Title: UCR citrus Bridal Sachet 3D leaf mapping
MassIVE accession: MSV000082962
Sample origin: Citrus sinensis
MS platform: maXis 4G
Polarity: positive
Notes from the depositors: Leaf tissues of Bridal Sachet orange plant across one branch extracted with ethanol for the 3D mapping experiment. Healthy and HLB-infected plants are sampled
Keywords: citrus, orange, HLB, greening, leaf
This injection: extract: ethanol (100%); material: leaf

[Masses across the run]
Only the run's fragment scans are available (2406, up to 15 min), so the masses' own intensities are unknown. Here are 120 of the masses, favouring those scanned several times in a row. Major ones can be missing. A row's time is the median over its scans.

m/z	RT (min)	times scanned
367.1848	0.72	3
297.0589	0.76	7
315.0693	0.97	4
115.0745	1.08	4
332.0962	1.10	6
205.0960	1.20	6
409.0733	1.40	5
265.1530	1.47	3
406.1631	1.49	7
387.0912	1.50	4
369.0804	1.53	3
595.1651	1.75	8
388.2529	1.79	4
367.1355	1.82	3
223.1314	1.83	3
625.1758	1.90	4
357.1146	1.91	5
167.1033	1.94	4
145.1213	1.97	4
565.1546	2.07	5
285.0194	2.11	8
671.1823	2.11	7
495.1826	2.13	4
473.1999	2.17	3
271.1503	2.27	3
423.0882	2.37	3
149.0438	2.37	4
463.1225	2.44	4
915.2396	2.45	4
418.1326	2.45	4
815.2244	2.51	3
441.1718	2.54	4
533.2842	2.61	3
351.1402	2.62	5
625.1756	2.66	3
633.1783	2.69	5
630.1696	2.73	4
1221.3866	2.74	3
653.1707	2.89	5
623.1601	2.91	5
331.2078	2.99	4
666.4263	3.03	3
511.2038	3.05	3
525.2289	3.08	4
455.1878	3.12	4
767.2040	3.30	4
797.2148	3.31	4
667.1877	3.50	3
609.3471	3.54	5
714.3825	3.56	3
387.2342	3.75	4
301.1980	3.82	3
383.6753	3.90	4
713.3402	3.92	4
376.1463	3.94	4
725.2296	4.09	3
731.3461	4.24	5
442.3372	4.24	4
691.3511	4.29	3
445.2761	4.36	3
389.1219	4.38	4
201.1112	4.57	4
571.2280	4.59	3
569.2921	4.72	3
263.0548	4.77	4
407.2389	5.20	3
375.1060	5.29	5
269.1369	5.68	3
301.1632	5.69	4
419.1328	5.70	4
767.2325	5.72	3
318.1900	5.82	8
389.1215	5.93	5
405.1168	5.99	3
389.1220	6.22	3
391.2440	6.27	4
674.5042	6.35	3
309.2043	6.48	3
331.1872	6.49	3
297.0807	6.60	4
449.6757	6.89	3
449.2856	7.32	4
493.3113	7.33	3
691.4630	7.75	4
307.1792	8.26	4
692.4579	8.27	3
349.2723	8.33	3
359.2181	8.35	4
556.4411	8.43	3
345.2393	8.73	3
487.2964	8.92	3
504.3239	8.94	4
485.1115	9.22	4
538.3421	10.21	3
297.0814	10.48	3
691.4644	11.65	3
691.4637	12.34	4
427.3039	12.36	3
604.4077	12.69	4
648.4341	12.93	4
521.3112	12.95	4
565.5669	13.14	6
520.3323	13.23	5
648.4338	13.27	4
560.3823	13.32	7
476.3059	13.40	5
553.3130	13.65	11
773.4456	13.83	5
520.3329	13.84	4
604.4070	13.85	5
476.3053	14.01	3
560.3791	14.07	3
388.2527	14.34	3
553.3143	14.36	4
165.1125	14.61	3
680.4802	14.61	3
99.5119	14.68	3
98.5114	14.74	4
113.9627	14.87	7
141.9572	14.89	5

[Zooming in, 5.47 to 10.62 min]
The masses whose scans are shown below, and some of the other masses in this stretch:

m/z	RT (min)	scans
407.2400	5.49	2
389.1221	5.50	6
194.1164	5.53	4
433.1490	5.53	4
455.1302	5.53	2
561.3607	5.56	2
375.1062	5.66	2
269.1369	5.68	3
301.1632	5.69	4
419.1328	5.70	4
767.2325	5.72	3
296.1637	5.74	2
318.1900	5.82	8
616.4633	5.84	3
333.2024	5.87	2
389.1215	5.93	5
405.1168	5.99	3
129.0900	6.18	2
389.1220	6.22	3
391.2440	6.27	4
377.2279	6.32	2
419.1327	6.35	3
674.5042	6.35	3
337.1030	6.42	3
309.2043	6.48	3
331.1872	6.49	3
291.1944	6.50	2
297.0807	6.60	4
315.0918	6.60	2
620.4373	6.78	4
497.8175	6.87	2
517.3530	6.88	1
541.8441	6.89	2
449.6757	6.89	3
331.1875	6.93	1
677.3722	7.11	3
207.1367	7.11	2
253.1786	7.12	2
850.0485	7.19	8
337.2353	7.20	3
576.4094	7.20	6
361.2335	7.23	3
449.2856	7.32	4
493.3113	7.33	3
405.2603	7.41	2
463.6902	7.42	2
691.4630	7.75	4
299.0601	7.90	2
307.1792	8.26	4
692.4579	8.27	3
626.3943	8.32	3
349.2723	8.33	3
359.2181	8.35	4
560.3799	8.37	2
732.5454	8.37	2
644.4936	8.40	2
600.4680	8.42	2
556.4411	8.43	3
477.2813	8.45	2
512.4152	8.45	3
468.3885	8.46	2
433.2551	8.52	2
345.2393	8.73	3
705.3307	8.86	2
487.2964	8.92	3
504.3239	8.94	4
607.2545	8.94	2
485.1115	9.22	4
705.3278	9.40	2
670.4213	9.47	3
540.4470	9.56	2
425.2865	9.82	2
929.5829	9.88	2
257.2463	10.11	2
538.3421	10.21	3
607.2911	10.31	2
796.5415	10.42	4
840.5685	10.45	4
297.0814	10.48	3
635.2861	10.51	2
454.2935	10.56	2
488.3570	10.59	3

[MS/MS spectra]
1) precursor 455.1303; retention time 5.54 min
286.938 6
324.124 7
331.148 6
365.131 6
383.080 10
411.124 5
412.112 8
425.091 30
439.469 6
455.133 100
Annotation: Tentative composition C22H24NaO9+. This scan alone may not settle the call.

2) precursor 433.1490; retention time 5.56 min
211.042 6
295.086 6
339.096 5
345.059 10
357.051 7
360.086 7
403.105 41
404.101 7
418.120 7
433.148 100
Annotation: Likely formula C22H24O9 ([M+H]+, ion C22H25O9+).

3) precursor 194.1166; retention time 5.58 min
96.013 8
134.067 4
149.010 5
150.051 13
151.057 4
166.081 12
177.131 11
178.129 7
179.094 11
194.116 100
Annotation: Tentative composition C11H16NO2+.

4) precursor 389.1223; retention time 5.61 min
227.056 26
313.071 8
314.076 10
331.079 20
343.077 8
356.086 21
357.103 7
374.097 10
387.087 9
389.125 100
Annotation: Tentative composition C20H21O8+.

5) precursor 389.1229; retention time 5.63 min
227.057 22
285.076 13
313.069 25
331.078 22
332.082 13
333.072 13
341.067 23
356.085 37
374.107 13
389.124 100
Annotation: Likely formula C20H20O8 ([M+H]+, ion C20H21O8+). Class: Flavonoids.
Annotated peaks: m/z 389.124 C20H21O8+ (precursor); m/z 341.067 C18H13O7+; m/z 331.078 C17H15O7+; m/z 313.069 C17H13O6+; m/z 285.076 C16H13O5+
Candidates for C20H20O8 [M+H]+, with the chance of each: 5-Demethylnobiletin, COc1ccc(-c2cc(=O)c3c(O)c(OC)c(OC)c(OC)c3o2)cc1OC, p=0.07; Artemetin, COc1ccc(-c2oc3cc(OC)c(OC)c(O)c3c(=O)c2OC)cc1OC, p=0.03; 5-Hydroxyauranetin, COc1ccc(-c2oc3c(OC)c(OC)c(OC)c(O)c3c(=O)c2OC)cc1, p=0.03; other, p=0.87

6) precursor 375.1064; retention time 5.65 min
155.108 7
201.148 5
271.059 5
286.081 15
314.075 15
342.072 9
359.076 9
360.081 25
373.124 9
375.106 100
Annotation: Likely formula C19H18O8 ([M+H]+, ion C19H19O8+). Class: Flavonoids.
Annotated peaks: m/z 375.106 C19H19O8+ (precursor); m/z 359.076 C18H15O8+; m/z 271.059 C15H11O5+
Candidates for C19H18O8 [M+H]+, with the chance of each: COc1cc(-c2oc3c(OC)c(OC)c(OC)cc3c(=O)c2O)ccc1O, p=0.05; 8-C-Methylquercetagetin 3,6,3'-trimethyl ether, COc1cc(-c2oc3c(C)c(O)c(OC)c(O)c3c(=O)c2OC)ccc1O, p=0.05; other, p=0.90

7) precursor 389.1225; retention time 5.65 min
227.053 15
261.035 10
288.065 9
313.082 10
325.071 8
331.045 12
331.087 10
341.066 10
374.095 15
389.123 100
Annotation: Tentative composition C20H21O8+.

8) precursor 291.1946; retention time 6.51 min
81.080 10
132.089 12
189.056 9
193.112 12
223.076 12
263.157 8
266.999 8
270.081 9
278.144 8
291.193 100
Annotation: Tentative composition C18H27O3+. This scan alone may not settle the call.

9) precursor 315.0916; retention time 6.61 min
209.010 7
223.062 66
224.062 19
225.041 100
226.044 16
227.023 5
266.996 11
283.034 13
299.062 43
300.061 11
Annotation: Likely siloxane background ion.

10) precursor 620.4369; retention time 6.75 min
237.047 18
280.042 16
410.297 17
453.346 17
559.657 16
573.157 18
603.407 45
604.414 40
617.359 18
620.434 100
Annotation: Ion formula C32H62NO10+; adduct and structure open. This scan alone may not settle the call.

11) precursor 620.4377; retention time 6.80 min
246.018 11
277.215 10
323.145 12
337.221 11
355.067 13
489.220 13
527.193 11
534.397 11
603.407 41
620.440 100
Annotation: Ion formula C32H62NO10+; adduct and structure open. This scan alone may not settle the call.

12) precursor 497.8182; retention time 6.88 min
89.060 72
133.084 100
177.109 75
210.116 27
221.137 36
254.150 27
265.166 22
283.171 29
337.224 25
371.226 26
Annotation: Low-mass fragments fit 89.060 C4H9O2+.

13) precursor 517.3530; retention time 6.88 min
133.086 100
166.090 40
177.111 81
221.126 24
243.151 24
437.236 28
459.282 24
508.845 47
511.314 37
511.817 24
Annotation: No annotation.

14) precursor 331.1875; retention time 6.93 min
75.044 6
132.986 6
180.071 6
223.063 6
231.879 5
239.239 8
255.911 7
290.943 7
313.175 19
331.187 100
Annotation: Tentative composition C20H27O4+. This scan alone may not settle the call.

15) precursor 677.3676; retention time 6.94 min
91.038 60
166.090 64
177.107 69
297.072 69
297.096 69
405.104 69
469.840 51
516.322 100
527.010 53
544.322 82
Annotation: Tentative composition C31H58NaO14+. Another ion of the same compound would help confirm this.

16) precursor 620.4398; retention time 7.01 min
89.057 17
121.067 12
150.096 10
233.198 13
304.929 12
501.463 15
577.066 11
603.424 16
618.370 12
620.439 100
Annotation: Ion formula C32H62NO10+; adduct and structure open. This scan alone may not settle the call.

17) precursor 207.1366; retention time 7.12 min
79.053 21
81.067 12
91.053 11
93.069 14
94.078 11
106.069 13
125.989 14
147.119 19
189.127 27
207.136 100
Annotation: Ion formula C13H19O2+; adduct and structure open. This scan alone may not settle the call.

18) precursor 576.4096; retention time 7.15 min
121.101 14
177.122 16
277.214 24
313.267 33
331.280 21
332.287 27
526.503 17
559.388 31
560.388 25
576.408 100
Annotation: Ion formula C30H58NO9+; adduct and structure open. This scan alone may not settle the call.

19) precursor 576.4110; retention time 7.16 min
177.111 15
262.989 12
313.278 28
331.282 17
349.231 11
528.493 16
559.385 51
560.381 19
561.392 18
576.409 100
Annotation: Ion formula C30H58NO9+; adduct and structure open. Class: Benzene and substituted derivatives. This scan alone may not settle the call.
Annotated peaks: m/z 576.409 C30H58NO9+ (precursor); m/z 560.381 C29H54NO9+; m/z 559.385 C30H55O9+; m/z 331.282 C19H39O4+; m/z 177.111 C8H17O4+

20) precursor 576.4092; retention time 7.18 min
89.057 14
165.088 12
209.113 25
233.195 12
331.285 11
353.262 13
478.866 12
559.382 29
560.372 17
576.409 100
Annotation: Ion formula C30H58NO9+; adduct and structure open. This scan alone may not settle the call.

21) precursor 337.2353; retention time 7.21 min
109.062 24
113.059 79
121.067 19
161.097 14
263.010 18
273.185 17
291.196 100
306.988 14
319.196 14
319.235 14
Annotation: Ion formula C20H33O4+; adduct and structure open. This scan alone may not settle the call.
Annotated peaks: m/z 291.196 C18H27O3+; m/z 273.185 C18H25O2+; m/z 113.059 C6H9O2+

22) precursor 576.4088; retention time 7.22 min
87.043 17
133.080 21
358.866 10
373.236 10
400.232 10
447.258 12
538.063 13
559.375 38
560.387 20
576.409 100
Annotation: Ion formula C30H58NO9+; adduct and structure open. This scan alone may not settle the call.

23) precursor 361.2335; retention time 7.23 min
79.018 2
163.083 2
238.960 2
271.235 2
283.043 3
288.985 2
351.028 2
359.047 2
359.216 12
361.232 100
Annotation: Tentative composition C20H34NaO4+. This scan alone may not settle the call.

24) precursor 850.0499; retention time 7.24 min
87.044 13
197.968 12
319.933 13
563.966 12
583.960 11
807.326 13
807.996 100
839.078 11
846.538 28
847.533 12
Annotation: Neutral losses: C3H6 to 807.996. Low-mass fragments fit 87.044 C4H7O2+.

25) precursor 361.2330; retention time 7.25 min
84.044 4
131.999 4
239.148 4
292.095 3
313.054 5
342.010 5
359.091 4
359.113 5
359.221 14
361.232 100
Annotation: Tentative composition C20H34NaO4+. This scan alone may not settle the call.

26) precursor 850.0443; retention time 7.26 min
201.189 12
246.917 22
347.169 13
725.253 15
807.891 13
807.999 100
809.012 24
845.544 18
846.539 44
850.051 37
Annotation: Neutral losses: C3H6 to 807.999.

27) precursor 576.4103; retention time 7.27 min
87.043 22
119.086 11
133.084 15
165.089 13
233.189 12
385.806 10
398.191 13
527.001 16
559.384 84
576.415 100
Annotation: Neutral losses: NH3 to 559.384. Low-mass fragments fit 119.086 C9H11+, 87.043 C4H7O2+.

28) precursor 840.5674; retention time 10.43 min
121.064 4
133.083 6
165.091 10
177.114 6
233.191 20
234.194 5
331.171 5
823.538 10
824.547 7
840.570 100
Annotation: Ion formula C42H82NO15+; adduct and structure open. This scan alone may not settle the call.
Annotated peaks: m/z 840.570 C42H82NO15+ (precursor); m/z 823.538 C42H79O15+; m/z 233.191 C16H25O+; m/z 165.091 C10H13O2+; m/z 121.064 C8H9O+

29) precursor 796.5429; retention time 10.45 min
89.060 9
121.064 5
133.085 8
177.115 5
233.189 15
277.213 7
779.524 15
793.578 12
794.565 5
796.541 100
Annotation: Tentative composition C40H78NO14+. This scan alone may not settle the call.

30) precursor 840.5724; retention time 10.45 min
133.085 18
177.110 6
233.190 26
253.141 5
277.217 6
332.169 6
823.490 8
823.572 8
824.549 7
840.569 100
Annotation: Tentative composition C42H82NO15+. This scan alone may not settle the call.
Annotated peaks: m/z 840.569 C42H82NO15+ (precursor); m/z 332.169 C15H26NO7+; m/z 277.217 C18H29O2+; m/z 253.141 C14H21O4+; m/z 233.190 C16H25O+; m/z 177.110 C8H17O4+; m/z 133.085 C6H13O3+

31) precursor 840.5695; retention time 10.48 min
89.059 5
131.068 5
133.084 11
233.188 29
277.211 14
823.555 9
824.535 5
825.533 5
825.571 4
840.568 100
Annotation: Ion formula C42H82NO15+; adduct and structure open. This scan alone may not settle the call.
Annotated peaks: m/z 840.568 C42H82NO15+ (precursor); m/z 824.535 C41H78NO15+; m/z 233.188 C16H25O+; m/z 133.084 C6H13O3+; m/z 131.068 C6H11O3+; m/z 89.059 C4H9O2+

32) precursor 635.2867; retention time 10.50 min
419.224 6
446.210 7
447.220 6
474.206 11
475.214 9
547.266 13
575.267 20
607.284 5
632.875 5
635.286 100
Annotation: Neutral losses: C2H4O2 to 575.267.

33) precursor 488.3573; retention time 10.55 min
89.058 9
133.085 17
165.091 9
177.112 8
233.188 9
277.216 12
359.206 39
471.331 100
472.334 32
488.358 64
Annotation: [M+NH4]+ of C26H46O7, probably CC(C)(C)CC(C)(C)c1ccc(OCCOCCOCCOCCOCCOCCO)cc1. Class: Benzene and substituted derivatives.
Annotated peaks: m/z 488.358 C26H50NO7+ (precursor); m/z 471.331 C26H47O7+; m/z 359.206 C18H31O7+ from *c1ccc(OCCOCCOCCOCCOCCOCCO)cc1; m/z 233.188 C16H25O+ from *CCOc1ccc(C(C)(C)CC(C)(C)C)cc1; m/z 165.091 C10H13O2+
Candidates for C26H46O7 [M+NH4]+, with the chance of each: CC(C)(C)CC(C)(C)c1ccc(OCCOCCOCCOCCOCCOCCO)cc1, p=0.75; other, p=0.25

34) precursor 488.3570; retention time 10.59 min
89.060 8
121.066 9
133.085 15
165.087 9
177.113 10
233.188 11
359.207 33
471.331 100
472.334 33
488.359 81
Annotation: [M+NH4]+ of C26H46O7, probably CC(C)(C)CC(C)(C)c1ccc(OCCOCCOCCOCCOCCOCCO)cc1. Class: Benzene and substituted derivatives.
Annotated peaks: m/z 488.359 C26H50NO7+ (precursor); m/z 471.331 C26H47O7+; m/z 359.207 C18H31O7+ from *c1ccc(OCCOCCOCCOCCOCCOCCO)cc1; m/z 233.188 C16H25O+ from *CCOc1ccc(C(C)(C)CC(C)(C)C)cc1
Candidates for C26H46O7 [M+NH4]+, with the chance of each: CC(C)(C)CC(C)(C)c1ccc(OCCOCCOCCOCCOCCOCCO)cc1, p=0.75; other, p=0.25

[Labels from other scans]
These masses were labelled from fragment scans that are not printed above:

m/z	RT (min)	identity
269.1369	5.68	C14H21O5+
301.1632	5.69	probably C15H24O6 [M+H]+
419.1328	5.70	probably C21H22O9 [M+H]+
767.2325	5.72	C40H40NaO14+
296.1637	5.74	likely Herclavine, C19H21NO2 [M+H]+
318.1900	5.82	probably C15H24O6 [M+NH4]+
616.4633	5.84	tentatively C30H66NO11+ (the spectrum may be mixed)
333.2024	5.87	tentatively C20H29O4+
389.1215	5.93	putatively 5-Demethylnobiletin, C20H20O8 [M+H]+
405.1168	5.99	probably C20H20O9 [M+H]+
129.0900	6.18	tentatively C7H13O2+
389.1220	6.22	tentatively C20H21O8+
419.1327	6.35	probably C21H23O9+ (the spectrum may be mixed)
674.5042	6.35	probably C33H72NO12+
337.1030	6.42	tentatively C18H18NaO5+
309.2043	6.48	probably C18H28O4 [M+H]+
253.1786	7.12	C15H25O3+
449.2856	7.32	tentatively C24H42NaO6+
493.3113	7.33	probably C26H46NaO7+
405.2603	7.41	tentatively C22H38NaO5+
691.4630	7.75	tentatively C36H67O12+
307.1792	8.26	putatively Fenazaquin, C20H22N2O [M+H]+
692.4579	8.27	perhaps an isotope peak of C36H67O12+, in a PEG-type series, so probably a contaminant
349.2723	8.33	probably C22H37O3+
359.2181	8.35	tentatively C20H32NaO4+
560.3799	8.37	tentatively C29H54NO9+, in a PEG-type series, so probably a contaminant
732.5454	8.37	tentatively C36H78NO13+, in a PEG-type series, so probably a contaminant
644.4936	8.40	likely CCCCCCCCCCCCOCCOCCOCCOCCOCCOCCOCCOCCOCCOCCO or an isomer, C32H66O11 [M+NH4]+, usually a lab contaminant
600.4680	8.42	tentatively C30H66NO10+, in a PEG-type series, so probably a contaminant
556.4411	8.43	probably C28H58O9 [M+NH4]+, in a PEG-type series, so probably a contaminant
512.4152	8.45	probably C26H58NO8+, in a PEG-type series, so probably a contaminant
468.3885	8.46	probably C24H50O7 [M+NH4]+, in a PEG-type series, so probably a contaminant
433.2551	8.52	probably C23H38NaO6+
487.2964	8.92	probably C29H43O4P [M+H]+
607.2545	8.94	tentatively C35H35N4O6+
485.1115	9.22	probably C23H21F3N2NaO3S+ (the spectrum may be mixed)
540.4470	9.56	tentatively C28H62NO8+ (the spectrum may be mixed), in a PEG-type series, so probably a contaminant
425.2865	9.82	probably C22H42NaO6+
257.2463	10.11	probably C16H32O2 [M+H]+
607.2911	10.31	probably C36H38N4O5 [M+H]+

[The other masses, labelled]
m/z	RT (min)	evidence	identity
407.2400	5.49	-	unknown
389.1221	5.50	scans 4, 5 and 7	probably C20H20O8 [M+H]+
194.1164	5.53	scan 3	tentatively C11H16NO2+
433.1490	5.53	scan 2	probably C22H24O9 [M+H]+
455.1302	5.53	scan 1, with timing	probably [M+Na]+ of the molecule that gives 433.1490 (C22H24O9)
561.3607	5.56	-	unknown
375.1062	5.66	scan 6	probably C19H18O8 [M+H]+
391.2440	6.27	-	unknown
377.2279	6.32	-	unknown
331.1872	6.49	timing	probably [M+Na]+ of the molecule that gives 309.2043 (C18H28O4)
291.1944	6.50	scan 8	tentatively C18H27O3+
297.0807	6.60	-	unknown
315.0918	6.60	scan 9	probably a siloxane background ion
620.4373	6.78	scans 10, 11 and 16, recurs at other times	probably C32H62NO10+ (perhaps background, or a peak's tail)
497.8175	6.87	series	likely an ethoxylated polymer, one of a series 44.026 Da apart in neutral mass
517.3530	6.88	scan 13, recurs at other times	unknown (perhaps background, or a peak's tail)
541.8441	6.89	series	likely an ethoxylated polymer, one of a series 44.026 Da apart in neutral mass
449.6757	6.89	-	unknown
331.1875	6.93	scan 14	tentatively C20H27O4+
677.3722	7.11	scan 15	tentatively C31H58NaO14+
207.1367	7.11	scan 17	probably C13H19O2+
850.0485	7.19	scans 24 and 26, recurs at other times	unknown (perhaps background, or a peak's tail)
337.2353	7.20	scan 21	probably C20H33O4+
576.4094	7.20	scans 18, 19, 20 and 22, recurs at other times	probably C30H58NO9+ (perhaps background, or a peak's tail)
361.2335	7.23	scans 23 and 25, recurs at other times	tentatively C20H34NaO4+ (perhaps background, or a peak's tail)
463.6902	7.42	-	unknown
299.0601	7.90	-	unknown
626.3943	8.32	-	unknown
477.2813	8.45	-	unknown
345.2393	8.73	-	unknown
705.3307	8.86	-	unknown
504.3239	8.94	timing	probably [M+NH4]+ of the molecule that gives 487.2964 (C29H43O4P)
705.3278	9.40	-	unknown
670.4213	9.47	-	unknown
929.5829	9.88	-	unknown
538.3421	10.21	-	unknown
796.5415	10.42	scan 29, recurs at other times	tentatively C40H78NO14+ (perhaps background, or a peak's tail)
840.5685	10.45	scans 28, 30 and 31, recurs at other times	probably C42H82NO15+ (perhaps background, or a peak's tail)
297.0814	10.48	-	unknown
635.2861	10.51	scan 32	unknown
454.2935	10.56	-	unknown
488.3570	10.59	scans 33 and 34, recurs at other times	likely CC(C)(C)CC(C)(C)c1ccc(OCCOCCOCCOCCOCCOCCO)cc1, C26H46O7 [M+NH4]+, usually a lab contaminant (perhaps background, or a peak's tail)

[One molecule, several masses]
- At 5.53 min, 2 masses probably come from one molecule, C22H24O9: 433.1490 [M+H]+ and 455.1302 [M+Na]+.
- At 6.48 min, 2 masses probably come from one molecule, C18H28O4: 309.2043 [M+H]+ and 331.1872 [M+Na]+.
- At 8.92 min, 2 masses probably come from one molecule, C29H43O4P: 487.2964 [M+H]+ and 504.3239 [M+NH4]+.